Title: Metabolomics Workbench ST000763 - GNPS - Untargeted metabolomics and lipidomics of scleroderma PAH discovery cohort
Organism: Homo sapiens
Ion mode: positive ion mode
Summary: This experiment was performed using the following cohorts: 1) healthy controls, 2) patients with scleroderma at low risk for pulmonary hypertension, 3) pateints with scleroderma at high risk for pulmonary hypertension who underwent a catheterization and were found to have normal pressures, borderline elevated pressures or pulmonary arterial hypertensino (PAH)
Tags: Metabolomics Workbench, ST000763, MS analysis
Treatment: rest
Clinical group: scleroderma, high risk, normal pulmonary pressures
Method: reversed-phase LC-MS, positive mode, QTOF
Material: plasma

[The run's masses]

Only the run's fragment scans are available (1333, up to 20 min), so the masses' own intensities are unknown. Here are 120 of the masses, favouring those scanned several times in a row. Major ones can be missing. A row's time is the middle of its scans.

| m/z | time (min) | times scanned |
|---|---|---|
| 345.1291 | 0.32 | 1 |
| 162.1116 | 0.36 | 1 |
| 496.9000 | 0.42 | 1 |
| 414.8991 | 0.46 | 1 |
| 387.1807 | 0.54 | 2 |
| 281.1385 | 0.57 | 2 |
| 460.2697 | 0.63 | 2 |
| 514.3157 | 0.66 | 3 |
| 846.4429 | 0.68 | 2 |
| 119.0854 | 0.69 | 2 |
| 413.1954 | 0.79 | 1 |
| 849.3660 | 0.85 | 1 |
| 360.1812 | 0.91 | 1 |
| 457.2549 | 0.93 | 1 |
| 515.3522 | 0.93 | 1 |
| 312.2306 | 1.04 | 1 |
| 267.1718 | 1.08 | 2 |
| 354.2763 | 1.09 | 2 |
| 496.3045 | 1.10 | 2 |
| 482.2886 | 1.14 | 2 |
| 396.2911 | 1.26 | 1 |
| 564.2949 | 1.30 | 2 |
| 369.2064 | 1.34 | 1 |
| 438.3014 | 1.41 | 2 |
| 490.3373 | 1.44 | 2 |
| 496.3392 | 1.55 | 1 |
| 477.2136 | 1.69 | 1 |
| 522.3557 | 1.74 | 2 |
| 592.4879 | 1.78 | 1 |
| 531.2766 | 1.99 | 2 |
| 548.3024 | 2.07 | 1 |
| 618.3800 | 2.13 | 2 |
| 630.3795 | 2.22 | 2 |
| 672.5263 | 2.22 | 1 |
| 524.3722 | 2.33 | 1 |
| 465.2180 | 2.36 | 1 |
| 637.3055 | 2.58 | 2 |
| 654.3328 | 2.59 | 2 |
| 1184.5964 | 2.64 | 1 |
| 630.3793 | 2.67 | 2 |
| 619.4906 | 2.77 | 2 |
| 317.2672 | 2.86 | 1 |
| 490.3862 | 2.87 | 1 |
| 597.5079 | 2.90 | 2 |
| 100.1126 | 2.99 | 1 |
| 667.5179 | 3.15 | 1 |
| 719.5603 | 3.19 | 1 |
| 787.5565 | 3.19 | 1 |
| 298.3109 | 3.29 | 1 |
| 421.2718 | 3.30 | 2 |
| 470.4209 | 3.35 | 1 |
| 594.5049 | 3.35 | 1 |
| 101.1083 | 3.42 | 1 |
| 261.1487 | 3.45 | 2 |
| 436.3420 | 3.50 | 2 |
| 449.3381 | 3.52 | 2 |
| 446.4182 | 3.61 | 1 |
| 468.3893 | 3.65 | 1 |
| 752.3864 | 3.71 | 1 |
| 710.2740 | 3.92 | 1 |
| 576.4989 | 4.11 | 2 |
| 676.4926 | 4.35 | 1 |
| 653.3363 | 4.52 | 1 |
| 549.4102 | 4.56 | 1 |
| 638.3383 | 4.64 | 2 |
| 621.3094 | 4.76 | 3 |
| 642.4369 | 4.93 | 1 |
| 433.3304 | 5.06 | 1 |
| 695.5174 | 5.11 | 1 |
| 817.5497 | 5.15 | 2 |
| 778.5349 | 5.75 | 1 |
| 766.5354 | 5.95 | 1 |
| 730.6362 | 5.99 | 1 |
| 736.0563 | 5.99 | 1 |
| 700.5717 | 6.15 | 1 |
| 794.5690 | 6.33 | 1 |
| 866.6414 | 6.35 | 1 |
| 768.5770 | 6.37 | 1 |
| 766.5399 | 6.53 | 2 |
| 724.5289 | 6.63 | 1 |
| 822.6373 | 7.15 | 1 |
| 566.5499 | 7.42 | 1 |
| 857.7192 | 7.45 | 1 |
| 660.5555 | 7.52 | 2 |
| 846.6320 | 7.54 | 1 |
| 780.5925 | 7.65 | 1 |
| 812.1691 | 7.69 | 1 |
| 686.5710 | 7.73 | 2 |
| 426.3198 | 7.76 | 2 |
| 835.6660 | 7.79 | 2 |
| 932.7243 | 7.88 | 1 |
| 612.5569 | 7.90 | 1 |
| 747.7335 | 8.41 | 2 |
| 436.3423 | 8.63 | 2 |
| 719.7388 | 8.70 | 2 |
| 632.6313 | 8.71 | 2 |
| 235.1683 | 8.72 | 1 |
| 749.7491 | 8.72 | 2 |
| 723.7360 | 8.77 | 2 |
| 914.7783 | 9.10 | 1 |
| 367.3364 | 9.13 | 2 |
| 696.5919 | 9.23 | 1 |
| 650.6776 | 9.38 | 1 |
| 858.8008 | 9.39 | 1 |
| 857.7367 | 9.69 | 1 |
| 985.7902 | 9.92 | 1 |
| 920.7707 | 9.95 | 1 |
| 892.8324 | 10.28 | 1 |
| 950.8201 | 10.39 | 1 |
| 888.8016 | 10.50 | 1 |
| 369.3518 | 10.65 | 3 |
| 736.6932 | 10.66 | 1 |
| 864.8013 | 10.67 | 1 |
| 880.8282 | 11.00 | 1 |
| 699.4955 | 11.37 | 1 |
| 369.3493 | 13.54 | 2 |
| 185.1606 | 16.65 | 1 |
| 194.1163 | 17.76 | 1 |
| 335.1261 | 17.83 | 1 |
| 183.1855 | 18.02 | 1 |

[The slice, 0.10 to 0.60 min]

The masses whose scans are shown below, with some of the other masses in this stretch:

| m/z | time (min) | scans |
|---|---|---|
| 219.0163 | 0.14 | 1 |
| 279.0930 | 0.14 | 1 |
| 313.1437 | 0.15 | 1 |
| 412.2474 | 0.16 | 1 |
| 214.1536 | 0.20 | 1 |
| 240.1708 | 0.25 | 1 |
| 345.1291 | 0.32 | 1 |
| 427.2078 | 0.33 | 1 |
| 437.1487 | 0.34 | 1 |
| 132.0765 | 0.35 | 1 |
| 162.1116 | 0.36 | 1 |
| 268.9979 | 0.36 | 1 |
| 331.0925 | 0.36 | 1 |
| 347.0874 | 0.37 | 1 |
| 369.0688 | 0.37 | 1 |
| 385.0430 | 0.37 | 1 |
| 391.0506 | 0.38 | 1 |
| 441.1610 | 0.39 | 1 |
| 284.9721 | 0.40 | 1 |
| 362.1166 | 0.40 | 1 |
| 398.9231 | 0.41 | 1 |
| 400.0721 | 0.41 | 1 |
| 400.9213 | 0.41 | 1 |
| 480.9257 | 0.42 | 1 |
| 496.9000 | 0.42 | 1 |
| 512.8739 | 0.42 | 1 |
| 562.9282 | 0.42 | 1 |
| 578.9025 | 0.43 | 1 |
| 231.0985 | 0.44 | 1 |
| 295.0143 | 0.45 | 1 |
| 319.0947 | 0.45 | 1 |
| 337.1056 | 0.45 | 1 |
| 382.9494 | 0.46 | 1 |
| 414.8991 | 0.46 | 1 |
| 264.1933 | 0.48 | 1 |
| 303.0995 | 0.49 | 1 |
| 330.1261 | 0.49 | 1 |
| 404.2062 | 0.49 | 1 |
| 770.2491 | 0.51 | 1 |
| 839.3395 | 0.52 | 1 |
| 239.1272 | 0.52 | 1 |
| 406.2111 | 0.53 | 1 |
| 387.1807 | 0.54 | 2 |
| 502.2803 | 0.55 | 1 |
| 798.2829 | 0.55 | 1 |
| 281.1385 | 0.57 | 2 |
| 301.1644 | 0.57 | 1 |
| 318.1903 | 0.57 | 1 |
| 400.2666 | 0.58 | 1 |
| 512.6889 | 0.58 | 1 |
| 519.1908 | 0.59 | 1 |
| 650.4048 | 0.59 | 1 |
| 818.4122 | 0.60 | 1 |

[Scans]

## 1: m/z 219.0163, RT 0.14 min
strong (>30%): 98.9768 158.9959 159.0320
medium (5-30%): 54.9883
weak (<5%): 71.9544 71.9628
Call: Likely calcium adduct ion: CaC4H9N3O5+. Confidence 0.62.

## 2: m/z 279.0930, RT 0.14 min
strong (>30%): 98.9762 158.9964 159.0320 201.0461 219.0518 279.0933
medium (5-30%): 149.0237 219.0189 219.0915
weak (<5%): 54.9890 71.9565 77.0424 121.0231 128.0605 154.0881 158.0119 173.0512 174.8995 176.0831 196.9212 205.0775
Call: The ion is C18H16OP+. Some main peaks are unassigned, so the spectrum may be mixed.

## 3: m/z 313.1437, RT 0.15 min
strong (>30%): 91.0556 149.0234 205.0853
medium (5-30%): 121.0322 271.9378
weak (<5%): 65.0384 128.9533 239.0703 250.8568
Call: Likely Benzyl butyl phthalate, CCCCOC(=O)c1ccccc1C(=O)OCc1ccccc1 or a close isomer (C19H20O4, [M+H]+). Confidence 0.81.
Chance of each structure for C19H20O4 [M+H]+:
  Benzyl butyl phthalate, CCCCOC(=O)c1ccccc1C(=O)OCc1ccccc1, p=0.45
  something else, p=0.55
Annotated peaks:
  205.0853: C12H13O3+
  149.0234: C8H5O3+

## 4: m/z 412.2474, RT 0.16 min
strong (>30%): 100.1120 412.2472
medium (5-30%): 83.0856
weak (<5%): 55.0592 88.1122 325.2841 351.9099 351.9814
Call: Small ions: 100.1120 C6H14N+, 83.0856 C6H11+. Formula candidates: C25H34NO4+, score 0.48.

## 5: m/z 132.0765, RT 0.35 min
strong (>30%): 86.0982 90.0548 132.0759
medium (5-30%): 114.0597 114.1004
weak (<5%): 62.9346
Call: Tentative composition C4H10N3O2+.

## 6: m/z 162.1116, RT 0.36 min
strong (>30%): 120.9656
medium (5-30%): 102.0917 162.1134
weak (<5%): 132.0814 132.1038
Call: Tentative composition C7H16NO3+. This scan alone may not settle the call. Some main peaks are unassigned, so the spectrum may be mixed.

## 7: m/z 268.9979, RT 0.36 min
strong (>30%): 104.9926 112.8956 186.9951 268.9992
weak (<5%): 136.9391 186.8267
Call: Likely salt cluster ion: C6H9O6Na4+. Confidence 0.97.

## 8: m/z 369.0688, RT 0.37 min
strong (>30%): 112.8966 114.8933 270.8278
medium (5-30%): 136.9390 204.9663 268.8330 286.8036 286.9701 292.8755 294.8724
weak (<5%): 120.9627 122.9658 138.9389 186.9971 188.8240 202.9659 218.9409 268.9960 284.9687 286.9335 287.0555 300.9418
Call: Likely inorganic or metal-containing ion. Confidence 0.80.

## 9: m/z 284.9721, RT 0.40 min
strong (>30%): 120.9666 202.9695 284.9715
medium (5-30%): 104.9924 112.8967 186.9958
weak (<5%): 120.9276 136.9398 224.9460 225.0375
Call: Likely inorganic or metal-containing ion. Confidence 0.80.

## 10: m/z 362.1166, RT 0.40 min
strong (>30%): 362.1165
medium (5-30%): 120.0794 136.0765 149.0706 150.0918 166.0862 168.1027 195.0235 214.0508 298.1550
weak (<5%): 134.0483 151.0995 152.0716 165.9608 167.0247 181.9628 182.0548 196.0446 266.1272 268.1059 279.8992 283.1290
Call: Best structure, with high confidence: Omeprazole sulfone, COc1ccc2nc(S(=O)(=O)Cc3ncc(C)c(OC)c3C)[nH]c2c1 (C17H19N3O4S, [M+H]+). Confidence 0.92.
Chance of each structure for C17H19N3O4S [M+H]+:
  Omeprazole sulfone, COc1ccc2nc(S(=O)(=O)Cc3ncc(C)c(OC)c3C)[nH]c2c1, p=0.92
  something else, p=0.08
Annotated peaks:
  362.1165: C17H20N3O4S+ precursor
  298.1550: C17H20N3O2+ (O2S lost)
  214.0508: C12H8NO3+
  168.1027: C9H14NO2+
  166.0862: C9H12NO2+
  152.0716: C8H10NO2+
  151.0995: C9H13NO+•
  150.0918: C9H12NO+
  149.0706: C8H9N2O+
  136.0765: C8H10NO+

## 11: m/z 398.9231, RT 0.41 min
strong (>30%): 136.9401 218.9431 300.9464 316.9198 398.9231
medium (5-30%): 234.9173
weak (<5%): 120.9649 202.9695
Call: Likely inorganic or metal-containing ion. Confidence 0.80.

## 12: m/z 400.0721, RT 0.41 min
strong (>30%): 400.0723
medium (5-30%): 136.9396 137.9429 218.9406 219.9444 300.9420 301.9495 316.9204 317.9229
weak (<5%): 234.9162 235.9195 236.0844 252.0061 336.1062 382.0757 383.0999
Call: Appears at about the same time as scan 10, and together they fit one molecule, C17H19N3O4S, as [M+H]+ there and [M+K]+ here. The ion is then C17H19KN3O4S+.

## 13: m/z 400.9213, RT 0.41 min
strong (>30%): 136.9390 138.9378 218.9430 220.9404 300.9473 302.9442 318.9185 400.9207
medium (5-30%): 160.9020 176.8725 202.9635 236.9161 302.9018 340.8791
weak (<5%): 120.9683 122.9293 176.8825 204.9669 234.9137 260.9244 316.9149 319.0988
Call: Likely inorganic or metal-containing ion. Confidence 0.80.

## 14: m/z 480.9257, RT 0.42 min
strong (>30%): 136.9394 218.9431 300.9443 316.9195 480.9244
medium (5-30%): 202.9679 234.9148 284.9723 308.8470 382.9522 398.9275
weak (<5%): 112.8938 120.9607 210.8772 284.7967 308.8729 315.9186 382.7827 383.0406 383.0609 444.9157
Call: Likely inorganic or metal-containing ion. Confidence 0.80.

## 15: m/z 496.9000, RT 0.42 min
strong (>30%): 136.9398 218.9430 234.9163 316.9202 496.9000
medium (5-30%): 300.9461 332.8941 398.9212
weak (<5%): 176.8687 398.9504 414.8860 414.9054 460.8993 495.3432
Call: Likely inorganic or metal-containing ion. Confidence 0.80.

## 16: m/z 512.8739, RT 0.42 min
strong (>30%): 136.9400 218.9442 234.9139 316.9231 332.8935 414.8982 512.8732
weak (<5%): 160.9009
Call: Likely inorganic or metal-containing ion. Confidence 0.80.

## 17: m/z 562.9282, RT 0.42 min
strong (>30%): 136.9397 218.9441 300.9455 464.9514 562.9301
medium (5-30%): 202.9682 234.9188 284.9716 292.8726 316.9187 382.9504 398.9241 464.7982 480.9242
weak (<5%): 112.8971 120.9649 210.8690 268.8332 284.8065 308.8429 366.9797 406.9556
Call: Likely inorganic or metal-containing ion. Confidence 0.80.

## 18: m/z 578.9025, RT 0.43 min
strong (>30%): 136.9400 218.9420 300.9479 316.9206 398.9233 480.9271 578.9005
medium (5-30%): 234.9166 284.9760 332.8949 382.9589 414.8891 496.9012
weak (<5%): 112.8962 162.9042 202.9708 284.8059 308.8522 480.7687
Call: Likely inorganic or metal-containing ion. Confidence 0.80.

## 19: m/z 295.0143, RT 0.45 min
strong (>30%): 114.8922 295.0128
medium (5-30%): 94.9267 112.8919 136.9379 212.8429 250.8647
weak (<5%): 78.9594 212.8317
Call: Likely inorganic or metal-containing ion. Confidence 0.80.

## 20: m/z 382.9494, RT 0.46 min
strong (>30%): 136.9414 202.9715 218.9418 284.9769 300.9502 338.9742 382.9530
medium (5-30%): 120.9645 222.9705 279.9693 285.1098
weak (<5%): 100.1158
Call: Likely inorganic or metal-containing ion. Confidence 0.80.

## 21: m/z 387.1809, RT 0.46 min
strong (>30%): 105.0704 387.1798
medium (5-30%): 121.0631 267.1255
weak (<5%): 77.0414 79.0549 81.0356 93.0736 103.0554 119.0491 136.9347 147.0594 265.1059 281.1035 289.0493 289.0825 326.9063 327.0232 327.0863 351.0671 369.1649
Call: [M+H]+ of C22H26O6; best candidate, uncertain: Cc1ccc(C2OC3COC(c4ccc(C)cc4)OC3C(C(O)CO)O2)cc1. This scan alone may not settle the call. Confidence 0.55.
Chance of each structure for C22H26O6 [M+H]+:
  Cc1ccc(C2OC3COC(c4ccc(C)cc4)OC3C(C(O)CO)O2)cc1, p=0.55
  Cc1ccc(COC2OC3COC(c4ccc(C)cc4)OC3C(O)C2O)cc1, p=0.04
  something else, p=0.41
Annotated peaks:
  387.1798: C22H27O6+ precursor
  119.0491: C8H7O+
  105.0704: C8H9+

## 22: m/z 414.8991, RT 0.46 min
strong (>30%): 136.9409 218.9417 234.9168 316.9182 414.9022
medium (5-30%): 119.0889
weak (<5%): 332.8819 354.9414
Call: Likely inorganic or metal-containing ion. Confidence 0.80.

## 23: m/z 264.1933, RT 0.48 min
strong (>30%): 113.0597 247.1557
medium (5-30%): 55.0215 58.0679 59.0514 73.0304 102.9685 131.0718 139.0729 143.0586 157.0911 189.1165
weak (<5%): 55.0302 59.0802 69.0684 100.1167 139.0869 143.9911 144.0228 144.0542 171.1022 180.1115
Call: Tentative composition C16H26NO2+.

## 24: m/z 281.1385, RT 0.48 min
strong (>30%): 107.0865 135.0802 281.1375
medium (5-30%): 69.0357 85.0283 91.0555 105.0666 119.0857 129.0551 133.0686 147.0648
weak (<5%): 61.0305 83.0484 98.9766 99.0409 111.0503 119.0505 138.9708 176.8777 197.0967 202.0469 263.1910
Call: The ion is C15H21O5+. Confidence 1.00.
Chance of each structure for C15H22O6 [M+H-H2O]+:
  Cc1ccc(C2OC(CO)C(O)C(C(O)CO)O2)cc1C, p=0.27
  Cc1ccc(C2OCC(O)C(C(O)C(O)CO)O2)cc1C, p=0.09
  Cc1ccc(C2OCC(O)C(C(O)C(O)CO)O2)c(C)c1, p=0.07
  something else, p=0.57
Annotated peaks:
  281.1375: C15H21O5+ precursor
  147.0648: C6H11O4+
  135.0802: C9H11O+
  129.0551: C6H9O3+
  119.0857: C9H11+
  119.0505: C8H7O+
  107.0865: C8H11+
  85.0283: C4H5O2+
  83.0484: C5H7O+

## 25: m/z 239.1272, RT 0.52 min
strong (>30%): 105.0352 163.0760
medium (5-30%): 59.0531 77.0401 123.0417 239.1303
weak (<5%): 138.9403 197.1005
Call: Ion C13H19O4+, likely [M+H]+ of C13H18O4; structure open. This scan alone may not settle the call. Confidence 0.91.
Chance of each structure for C13H18O4 [M+H]+:
  1-(2-hydroxypropoxy)propan-2-yl benzoate, CC(O)COCC(C)OC(=O)c1ccccc1, p=0.16
  1-(1-hydroxypropan-2-yloxy)propan-2-yl benzoate, CC(CO)OCC(C)OC(=O)c1ccccc1, p=0.05
  2-(2-hydroxypropoxy)propyl benzoate, CC(O)COC(C)COC(=O)c1ccccc1, p=0.03
  3-(3-hydroxypropoxy)propyl benzoate, O=C(OCCCOCCCO)c1ccccc1, p=0.03
  something else, p=0.73
Annotated peaks:
  239.1303: C13H19O4+ precursor
  163.0760: C10H11O2+ (C3H8O2 lost)

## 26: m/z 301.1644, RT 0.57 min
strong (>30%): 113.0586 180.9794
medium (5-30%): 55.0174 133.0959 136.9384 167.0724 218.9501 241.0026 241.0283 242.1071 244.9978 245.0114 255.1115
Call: Tentative composition C15H25O6+. This scan alone may not settle the call. Some main peaks are unassigned, so the spectrum may be mixed.

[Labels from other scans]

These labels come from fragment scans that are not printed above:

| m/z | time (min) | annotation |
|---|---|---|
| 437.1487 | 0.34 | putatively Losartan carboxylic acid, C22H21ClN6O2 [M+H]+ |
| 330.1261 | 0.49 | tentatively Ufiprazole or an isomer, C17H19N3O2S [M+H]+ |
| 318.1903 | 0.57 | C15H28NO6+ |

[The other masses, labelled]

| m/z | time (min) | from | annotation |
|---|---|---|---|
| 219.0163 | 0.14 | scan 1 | probably a calcium adduct ion |
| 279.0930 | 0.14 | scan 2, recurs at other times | probably C18H16OP+ (the spectrum may be mixed) (perhaps background, or a peak's tail) |
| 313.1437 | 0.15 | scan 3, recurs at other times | likely Benzyl butyl phthalate or an isomer, C19H20O4 [M+H]+, usually a lab contaminant (perhaps background, or a peak's tail) |
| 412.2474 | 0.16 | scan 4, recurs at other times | unknown (perhaps background, or a peak's tail) |
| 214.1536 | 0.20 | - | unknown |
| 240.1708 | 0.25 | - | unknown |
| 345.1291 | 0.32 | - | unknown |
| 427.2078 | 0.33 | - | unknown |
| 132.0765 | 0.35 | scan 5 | tentatively C4H10N3O2+ |
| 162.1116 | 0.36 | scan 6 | tentatively C7H16NO3+ (the spectrum may be mixed) |
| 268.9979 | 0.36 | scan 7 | probably a salt cluster ion |
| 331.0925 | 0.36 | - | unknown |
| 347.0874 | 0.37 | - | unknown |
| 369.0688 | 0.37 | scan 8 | probably an inorganic or metal-containing ion |
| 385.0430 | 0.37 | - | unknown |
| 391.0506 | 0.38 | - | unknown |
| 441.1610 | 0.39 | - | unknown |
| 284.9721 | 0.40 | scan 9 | probably an inorganic or metal-containing ion |
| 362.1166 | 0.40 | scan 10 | Omeprazole sulfone, C17H19N3O4S [M+H]+ |
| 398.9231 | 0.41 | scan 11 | probably an inorganic or metal-containing ion |
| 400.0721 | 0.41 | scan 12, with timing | probably [M+K]+ of the molecule that gives 362.1166 (Omeprazole sulfone) |
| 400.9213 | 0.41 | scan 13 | probably an inorganic or metal-containing ion |
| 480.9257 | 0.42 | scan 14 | probably an inorganic or metal-containing ion |
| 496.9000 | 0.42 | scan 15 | probably an inorganic or metal-containing ion |
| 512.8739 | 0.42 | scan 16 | probably an inorganic or metal-containing ion |
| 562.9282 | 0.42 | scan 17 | probably an inorganic or metal-containing ion |
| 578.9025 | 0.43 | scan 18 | probably an inorganic or metal-containing ion |
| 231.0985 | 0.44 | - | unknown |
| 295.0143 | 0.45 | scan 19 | probably an inorganic or metal-containing ion |
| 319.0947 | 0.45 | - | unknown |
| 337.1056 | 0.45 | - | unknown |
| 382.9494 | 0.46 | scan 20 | probably an inorganic or metal-containing ion |
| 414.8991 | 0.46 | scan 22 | probably an inorganic or metal-containing ion |
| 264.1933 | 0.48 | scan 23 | tentatively C16H26NO2+ |
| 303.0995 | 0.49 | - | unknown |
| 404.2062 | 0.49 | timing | probably [M+NH4]+ of the molecule that gives 387.1807 (C22H26O6) |
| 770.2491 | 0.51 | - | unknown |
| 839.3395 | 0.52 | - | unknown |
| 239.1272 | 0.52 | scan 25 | probably C13H18O4 [M+H]+ |
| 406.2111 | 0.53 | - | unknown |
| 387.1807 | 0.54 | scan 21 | tentatively Cc1ccc(C2OC3COC(c4ccc(C)cc4)OC3C(C(O)CO)O2)cc1, C22H26O6 [M+H]+ |
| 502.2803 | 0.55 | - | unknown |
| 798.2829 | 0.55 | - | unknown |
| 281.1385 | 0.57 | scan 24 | C15H21O5+ |
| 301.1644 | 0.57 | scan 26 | tentatively C15H25O6+ (the spectrum may be mixed) |
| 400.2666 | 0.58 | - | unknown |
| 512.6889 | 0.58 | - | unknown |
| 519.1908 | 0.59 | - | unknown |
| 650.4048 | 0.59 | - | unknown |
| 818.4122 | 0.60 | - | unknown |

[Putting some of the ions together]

- At 0.40 min, 2 masses probably come from one molecule, Omeprazole sulfone (C17H19N3O4S): 362.1166 [M+H]+ and 400.0721 [M+K]+.
- At 0.54 min, 2 masses probably come from one molecule, tentatively Cc1ccc(C2OC3COC(c4ccc(C)cc4)OC3C(C(O)CO)O2)cc1 (C22H26O6): 387.1807 [M+H]+ and 404.2062 [M+NH4]+.